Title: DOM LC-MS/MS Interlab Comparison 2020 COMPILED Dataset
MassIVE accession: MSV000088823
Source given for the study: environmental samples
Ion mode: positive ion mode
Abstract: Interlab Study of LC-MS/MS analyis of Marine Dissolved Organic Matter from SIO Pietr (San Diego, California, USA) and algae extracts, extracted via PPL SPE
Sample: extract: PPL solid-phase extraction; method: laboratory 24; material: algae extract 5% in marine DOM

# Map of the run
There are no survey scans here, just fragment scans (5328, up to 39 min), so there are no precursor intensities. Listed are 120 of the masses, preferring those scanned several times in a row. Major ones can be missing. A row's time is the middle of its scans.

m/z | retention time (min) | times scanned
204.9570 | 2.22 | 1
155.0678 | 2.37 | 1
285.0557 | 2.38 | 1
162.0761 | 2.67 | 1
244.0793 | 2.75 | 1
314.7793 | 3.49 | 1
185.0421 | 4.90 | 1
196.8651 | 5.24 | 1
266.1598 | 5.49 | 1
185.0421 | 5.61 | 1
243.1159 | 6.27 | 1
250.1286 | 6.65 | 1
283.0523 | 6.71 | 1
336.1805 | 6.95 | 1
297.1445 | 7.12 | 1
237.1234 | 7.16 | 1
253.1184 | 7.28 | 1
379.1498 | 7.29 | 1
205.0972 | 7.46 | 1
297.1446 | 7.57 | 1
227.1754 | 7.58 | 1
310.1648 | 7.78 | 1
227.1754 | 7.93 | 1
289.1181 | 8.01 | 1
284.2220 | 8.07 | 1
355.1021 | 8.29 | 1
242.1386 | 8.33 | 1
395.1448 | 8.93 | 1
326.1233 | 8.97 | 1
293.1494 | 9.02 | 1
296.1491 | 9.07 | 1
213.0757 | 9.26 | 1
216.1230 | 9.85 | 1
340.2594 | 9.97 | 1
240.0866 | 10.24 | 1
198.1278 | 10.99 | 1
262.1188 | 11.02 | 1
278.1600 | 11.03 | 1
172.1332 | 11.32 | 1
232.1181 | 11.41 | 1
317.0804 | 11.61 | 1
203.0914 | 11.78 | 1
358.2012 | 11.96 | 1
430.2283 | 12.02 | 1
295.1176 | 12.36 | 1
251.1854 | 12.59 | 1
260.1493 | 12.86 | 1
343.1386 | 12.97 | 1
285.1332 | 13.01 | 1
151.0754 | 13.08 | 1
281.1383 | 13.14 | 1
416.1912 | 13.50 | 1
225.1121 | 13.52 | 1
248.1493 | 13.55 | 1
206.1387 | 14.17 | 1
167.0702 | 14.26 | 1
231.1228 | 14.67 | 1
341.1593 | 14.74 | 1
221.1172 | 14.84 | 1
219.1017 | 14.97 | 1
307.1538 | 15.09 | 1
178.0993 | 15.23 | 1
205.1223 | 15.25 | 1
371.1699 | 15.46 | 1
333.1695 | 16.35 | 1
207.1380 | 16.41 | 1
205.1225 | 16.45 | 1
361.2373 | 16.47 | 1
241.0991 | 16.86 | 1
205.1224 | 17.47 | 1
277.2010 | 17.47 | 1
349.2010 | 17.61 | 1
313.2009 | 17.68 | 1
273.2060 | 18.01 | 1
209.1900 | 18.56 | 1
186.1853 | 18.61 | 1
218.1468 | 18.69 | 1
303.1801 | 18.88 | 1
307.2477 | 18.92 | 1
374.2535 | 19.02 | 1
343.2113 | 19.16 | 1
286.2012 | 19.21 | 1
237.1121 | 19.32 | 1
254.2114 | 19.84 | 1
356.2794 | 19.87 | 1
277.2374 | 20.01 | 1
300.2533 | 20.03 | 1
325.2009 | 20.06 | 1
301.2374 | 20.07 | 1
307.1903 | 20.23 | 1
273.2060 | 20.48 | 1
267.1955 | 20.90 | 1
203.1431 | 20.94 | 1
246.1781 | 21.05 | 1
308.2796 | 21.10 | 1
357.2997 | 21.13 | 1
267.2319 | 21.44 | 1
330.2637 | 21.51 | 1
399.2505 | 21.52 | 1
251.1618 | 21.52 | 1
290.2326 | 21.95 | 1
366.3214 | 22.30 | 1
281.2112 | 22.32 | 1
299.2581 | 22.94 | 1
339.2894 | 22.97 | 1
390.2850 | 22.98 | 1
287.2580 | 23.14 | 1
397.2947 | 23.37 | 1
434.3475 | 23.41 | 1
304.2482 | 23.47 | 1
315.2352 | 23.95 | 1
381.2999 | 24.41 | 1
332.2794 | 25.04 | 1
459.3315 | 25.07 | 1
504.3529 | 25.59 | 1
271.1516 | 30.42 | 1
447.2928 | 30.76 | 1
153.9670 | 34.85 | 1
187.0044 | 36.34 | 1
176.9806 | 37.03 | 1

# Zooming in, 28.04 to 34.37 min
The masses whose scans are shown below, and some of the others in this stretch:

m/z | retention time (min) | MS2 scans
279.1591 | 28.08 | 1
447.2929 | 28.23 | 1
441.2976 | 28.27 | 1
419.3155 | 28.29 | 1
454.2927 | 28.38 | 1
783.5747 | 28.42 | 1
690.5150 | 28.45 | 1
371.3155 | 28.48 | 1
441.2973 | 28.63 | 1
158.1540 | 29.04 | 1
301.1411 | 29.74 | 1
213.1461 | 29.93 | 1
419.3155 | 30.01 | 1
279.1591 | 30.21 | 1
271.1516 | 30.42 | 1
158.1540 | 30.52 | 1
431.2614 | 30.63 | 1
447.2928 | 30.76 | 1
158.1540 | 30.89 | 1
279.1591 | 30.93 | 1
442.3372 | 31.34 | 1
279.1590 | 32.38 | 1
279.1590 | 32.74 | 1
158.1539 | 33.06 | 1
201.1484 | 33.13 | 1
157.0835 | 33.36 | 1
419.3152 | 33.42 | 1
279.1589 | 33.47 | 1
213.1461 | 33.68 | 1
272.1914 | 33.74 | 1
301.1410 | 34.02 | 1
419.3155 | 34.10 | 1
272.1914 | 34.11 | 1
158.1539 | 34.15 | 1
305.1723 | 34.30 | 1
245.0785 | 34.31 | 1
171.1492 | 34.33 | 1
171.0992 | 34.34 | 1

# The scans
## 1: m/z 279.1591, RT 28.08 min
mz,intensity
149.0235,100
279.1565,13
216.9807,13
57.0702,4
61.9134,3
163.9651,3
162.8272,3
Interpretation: Likely formula C16H22O4 ([M+H]+, ion C16H23O4+).
Peak assignments: 279.1565 C16H23O4+ precursor; 149.0235 C8H5O3+; 57.0702 C4H9+

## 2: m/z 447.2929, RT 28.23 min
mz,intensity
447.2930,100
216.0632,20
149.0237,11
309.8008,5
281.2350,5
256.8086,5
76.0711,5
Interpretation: Tentative formulas, best first: C21H44NaO8+ 0.09. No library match.

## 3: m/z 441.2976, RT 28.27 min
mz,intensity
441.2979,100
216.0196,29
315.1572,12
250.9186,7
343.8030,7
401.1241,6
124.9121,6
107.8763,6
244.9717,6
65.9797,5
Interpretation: The ion is C26H42NaO4+. This ion alone may not settle the call.

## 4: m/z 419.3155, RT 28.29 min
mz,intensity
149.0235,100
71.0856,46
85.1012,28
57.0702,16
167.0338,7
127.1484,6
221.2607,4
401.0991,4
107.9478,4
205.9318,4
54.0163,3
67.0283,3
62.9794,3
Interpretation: Precursor ion composition C26H43O4+; no structure assigned.
Peak assignments: 167.0338 C8H7O4+; 149.0235 C8H5O3+; 127.1484 C9H19+; 85.1012 C6H13+; 71.0856 C5H11+; 57.0702 C4H9+

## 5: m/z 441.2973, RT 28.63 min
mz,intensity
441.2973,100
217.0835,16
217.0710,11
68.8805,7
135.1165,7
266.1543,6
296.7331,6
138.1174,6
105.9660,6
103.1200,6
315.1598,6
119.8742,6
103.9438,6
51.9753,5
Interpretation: The ion is C26H42NaO4+. This ion alone may not settle the call.

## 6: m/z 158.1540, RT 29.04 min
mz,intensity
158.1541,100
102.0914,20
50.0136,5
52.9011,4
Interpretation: Likely formula C9H19NO ([M+H]+, ion C9H20NO+).
Peak assignments: 158.1541 C9H20NO+ precursor; 102.0914 C5H12NO+ loss of C4H8

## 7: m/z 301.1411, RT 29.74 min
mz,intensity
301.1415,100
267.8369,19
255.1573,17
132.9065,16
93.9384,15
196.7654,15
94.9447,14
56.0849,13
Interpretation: Ion formula probably C16H22NaO4+. This ion alone may not settle the call.

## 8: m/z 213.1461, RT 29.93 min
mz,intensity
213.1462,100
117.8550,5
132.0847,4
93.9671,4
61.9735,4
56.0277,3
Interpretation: The ion is C10H22NaO3+. This ion alone may not settle the call.

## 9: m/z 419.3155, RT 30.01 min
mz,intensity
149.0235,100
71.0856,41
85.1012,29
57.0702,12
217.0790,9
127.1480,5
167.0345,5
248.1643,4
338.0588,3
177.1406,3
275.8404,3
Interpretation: Ion C26H43O4+; neutral C26H42O4, RDBE 6; structure open.
Peak assignments: 167.0345 C8H7O4+; 149.0235 C8H5O3+; 127.1480 C9H19+; 85.1012 C6H13+; 71.0856 C5H11+; 57.0702 C4H9+

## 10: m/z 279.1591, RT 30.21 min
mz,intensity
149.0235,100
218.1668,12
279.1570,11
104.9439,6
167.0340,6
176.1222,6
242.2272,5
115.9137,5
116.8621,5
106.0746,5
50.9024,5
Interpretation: Likely formula C16H22O4 ([M+H]+, ion C16H23O4+).
Ranked candidates for C16H22O4 [M+H]+: Octyl hydrogen phthalate, CCCCCCCCOC(=O)c1ccccc1C(=O)O: 0.25; Diisobutyl phthalate, CC(C)COC(=O)c1ccccc1C(=O)OCC(C)C: 0.07; Dibutyl phthalate, CCCCOC(=O)c1ccccc1C(=O)OCCCC: 0.06; 2-Methyl butyl propyl phthalate, CCCOC(=O)c1ccccc1C(=O)OCC(C)CC: 0.04; other: 0.58
Peak assignments: 279.1570 C16H23O4+ precursor; 218.1668 C15H22O+•; 167.0340 C8H7O4+; 149.0235 C8H5O3+

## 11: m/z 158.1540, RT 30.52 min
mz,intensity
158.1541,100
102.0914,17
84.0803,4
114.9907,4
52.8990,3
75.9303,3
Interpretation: Likely formula C9H19NO ([M+H]+, ion C9H20NO+).
Peak assignments: 158.1541 C9H20NO+ precursor; 102.0914 C5H12NO+ loss of C4H8; 84.0803 C5H10N+ loss of C4H10O

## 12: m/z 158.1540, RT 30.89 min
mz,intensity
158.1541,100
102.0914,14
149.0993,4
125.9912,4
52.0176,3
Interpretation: Likely formula C9H19NO ([M+H]+, ion C9H20NO+).
Peak assignments: 158.1541 C9H20NO+ precursor; 102.0914 C5H12NO+ loss of C4H8

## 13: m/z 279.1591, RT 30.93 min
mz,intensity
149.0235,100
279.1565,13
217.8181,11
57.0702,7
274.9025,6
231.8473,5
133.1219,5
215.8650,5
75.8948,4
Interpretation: Likely formula C16H22O4 ([M+H]+, ion C16H23O4+). Class: Benzene and substituted derivatives.
Ranked candidates for C16H22O4 [M+H]+: Diisobutyl phthalate, CC(C)COC(=O)c1ccccc1C(=O)OCC(C)C: 0.29; Dibutyl phthalate, CCCCOC(=O)c1ccccc1C(=O)OCCCC: 0.16; other: 0.55
Peak assignments: 279.1565 C16H23O4+ precursor; 149.0235 C8H5O3+; 133.1219 C7H17O2+; 57.0702 C4H9+

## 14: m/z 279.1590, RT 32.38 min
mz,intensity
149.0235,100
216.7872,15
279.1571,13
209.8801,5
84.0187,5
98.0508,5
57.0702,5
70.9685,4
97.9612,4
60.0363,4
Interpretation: Tentatively Diisobutyl phthalate, CC(C)COC(=O)c1ccccc1C(=O)OCC(C)C or a related isomer (C16H22O4, [M+H]+).
Peak assignments: 279.1571 C16H23O4+ precursor; 149.0235 C8H5O3+; 57.0702 C4H9+

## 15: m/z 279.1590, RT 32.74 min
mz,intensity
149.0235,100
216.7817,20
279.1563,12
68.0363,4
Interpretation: Likely formula C16H22O4 ([M+H]+, ion C16H23O4+). Class: Benzene and substituted derivatives.
Ranked candidates for C16H22O4 [M+H]+: Dibutyl phthalate, CCCCOC(=O)c1ccccc1C(=O)OCCCC: 0.26; Octyl hydrogen phthalate, CCCCCCCCOC(=O)c1ccccc1C(=O)O: 0.05; Diisobutyl phthalate, CC(C)COC(=O)c1ccccc1C(=O)OCC(C)C: 0.04; other: 0.65
Peak assignments: 279.1563 C16H23O4+ precursor; 149.0235 C8H5O3+

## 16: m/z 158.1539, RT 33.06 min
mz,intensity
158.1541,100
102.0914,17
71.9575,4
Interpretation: Likely formula C9H19NO ([M+H]+, ion C9H20NO+). A better scan would help confirm this.
Ranked candidates for C9H19NO [M+H]+: N-tert-butyl-2,2-dimethylpropanamide, CC(C)(C)NC(=O)C(C)(C)C: 0.12; N,N-dibutylformamide, CCCCN(C=O)CCCC: 0.03; other: 0.85
Peak assignments: 158.1541 C9H20NO+ precursor; 102.0914 C5H12NO+ loss of C4H8

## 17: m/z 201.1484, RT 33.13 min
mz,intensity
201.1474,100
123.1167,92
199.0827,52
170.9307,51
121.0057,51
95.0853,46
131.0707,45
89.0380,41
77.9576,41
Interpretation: Likely formula C11H20O3 ([M+H]+, ion C11H21O3+). A better scan would help confirm this.
Peak assignments: 201.1474 C11H21O3+ precursor; 131.0707 C6H11O3+ loss of C5H10; 123.1167 C9H15+ loss of C2H6O3; 95.0853 C7H11+; 89.0380 C7H5+

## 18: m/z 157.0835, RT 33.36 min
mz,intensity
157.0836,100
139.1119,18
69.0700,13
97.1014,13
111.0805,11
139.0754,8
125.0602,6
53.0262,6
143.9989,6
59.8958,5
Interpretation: Ion formula probably C6H14NaO3+. The call may need more than this one scan.

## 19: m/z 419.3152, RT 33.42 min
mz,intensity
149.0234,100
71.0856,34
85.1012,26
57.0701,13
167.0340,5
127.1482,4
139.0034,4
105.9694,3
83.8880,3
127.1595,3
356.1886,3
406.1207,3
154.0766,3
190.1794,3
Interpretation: Tentative formulas, best first: C26H43O4+ 0.65. If right, neutral C26H42O4, [M+H]+. Under C26H43O4+: peaks explained: 167.0340 C8H7O4+, 149.0234 C8H5O3+, 127.1482 C9H19+, 85.1012 C6H13+, 71.0856 C5H11+, 57.0701 C4H9+. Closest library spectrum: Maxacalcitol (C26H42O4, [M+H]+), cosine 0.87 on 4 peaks; too weak to name it. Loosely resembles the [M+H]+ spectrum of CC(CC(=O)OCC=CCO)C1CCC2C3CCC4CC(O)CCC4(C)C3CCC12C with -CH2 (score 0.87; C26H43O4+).

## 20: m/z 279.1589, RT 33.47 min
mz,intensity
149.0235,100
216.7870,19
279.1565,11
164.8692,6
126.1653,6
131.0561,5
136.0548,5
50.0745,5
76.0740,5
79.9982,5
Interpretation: Likely formula C16H22O4 ([M+H]+, ion C16H23O4+).
Ranked candidates for C16H22O4 [M+H]+: Octyl hydrogen phthalate, CCCCCCCCOC(=O)c1ccccc1C(=O)O: 0.13; Dibutyl phthalate, CCCCOC(=O)c1ccccc1C(=O)OCCCC: 0.04; Diisobutyl phthalate, CC(C)COC(=O)c1ccccc1C(=O)OCC(C)C: 0.04; other: 0.79
Peak assignments: 279.1565 C16H23O4+ precursor; 149.0235 C8H5O3+

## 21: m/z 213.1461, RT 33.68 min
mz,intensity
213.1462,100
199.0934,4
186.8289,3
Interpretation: The ion is C10H22NaO3+. This ion alone may not settle the call.

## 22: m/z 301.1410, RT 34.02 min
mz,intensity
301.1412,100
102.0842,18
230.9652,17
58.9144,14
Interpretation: The ion is C16H22NaO4+. This ion alone may not settle the call.

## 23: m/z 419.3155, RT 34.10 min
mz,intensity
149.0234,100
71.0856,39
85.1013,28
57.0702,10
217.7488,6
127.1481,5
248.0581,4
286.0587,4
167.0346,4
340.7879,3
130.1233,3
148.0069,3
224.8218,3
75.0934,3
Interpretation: Tentative formulas, best first: C26H43O4+ 0.82. If right, neutral C26H42O4, [M+H]+. Under C26H43O4+: fragments: 149.0234 C8H5O3+, 127.1481 C9H19+, 85.1013 C6H13+, 71.0856 C5H11+, 57.0702 C4H9+. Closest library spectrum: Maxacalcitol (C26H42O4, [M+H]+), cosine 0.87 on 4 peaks; too weak to name it. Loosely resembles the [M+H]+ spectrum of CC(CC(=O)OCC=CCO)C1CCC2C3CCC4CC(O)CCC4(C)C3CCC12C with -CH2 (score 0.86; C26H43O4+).

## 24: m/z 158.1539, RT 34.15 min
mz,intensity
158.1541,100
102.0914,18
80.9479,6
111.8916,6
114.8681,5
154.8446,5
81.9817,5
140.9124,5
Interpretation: Likely formula C9H19NO ([M+H]+, ion C9H20NO+).

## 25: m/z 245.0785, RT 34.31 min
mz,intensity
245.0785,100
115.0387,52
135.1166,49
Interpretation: Tentatively Diethyl phthalate, CCOC(=O)c1ccccc1C(=O)OCC or a related isomer (C12H14O4, [M+Na]+). Class: Benzene and substituted derivatives. This ion alone may not settle the call.
Peak assignments: 245.0785 C12H14NaO4+ precursor; 115.0387 C5H7O3+

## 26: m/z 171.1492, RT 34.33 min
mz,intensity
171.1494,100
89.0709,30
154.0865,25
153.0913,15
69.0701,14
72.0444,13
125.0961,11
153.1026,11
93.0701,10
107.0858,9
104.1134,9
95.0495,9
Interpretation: Ion formula probably C9H19N2O+.
Peak assignments: 171.1494 C9H19N2O+ precursor; 125.0961 C8H13O+ loss of CH6N2; 107.0858 C8H11+; 93.0701 C7H9+; 89.0709 C3H9N2O+ loss of C6H10; 72.0444 C3H6NO+ loss of C6H13N; 69.0701 C5H9+

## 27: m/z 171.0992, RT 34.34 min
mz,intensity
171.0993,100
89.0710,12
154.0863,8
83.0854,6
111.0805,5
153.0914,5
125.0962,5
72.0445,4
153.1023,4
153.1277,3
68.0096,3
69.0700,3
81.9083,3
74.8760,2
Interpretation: No confident formula. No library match.

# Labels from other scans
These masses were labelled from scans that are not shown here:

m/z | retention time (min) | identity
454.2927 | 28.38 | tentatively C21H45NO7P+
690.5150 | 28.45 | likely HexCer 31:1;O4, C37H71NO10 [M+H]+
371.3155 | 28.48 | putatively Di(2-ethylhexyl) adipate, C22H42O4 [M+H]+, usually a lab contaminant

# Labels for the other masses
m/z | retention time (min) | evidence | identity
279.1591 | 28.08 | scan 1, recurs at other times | probably C16H22O4 [M+H]+ (perhaps background, or a peak's tail)
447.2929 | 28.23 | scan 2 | unknown
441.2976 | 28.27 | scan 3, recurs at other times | probably C26H42NaO4+ (perhaps background, or a peak's tail)
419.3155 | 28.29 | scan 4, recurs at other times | C26H43O4+ (perhaps background, or a peak's tail)
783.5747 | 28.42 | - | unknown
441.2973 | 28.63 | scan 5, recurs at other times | probably C26H42NaO4+ (perhaps background, or a peak's tail)
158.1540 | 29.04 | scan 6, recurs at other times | probably C9H19NO [M+H]+ (perhaps background, or a peak's tail)
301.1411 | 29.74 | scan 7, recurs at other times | tentatively C16H22NaO4+ (perhaps background, or a peak's tail)
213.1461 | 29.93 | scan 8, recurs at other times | probably C10H22NaO3+ (perhaps background, or a peak's tail)
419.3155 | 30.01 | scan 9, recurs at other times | C26H43O4+ (perhaps background, or a peak's tail)
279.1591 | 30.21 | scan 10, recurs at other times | probably C16H22O4 [M+H]+ (perhaps background, or a peak's tail)
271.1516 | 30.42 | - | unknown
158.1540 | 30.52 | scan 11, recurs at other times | probably C9H19NO [M+H]+ (perhaps background, or a peak's tail)
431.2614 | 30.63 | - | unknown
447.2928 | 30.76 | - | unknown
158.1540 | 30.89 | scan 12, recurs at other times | probably C9H19NO [M+H]+ (perhaps background, or a peak's tail)
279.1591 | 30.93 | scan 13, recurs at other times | probably C16H22O4 [M+H]+ (perhaps background, or a peak's tail)
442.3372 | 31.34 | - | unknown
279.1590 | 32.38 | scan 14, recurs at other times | tentatively Diisobutyl phthalate or an isomer, C16H22O4 [M+H]+, usually a lab contaminant (perhaps background, or a peak's tail)
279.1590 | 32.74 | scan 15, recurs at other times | probably C16H22O4 [M+H]+ (perhaps background, or a peak's tail)
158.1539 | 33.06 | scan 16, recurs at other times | probably C9H19NO [M+H]+ (perhaps background, or a peak's tail)
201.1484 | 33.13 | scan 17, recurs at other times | probably C11H20O3 [M+H]+ (perhaps background, or a peak's tail)
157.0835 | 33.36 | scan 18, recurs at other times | tentatively C6H14NaO3+ (perhaps background, or a peak's tail)
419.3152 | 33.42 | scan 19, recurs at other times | unknown (perhaps background, or a peak's tail)
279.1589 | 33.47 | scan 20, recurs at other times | probably C16H22O4 [M+H]+ (perhaps background, or a peak's tail)
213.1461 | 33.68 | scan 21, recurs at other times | probably C10H22NaO3+ (perhaps background, or a peak's tail)
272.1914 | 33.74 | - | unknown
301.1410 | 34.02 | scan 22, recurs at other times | probably C16H22NaO4+ (perhaps background, or a peak's tail)
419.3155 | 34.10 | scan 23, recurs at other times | unknown (perhaps background, or a peak's tail)
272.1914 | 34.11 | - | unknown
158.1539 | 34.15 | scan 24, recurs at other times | probably C9H19NO [M+H]+ (perhaps background, or a peak's tail)
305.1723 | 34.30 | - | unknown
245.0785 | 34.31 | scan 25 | tentatively Diethyl phthalate or an isomer, C12H14O4 [M+Na]+, usually a lab contaminant
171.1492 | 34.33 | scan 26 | tentatively C9H19N2O+
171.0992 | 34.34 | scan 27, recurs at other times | unknown (perhaps background, or a peak's tail)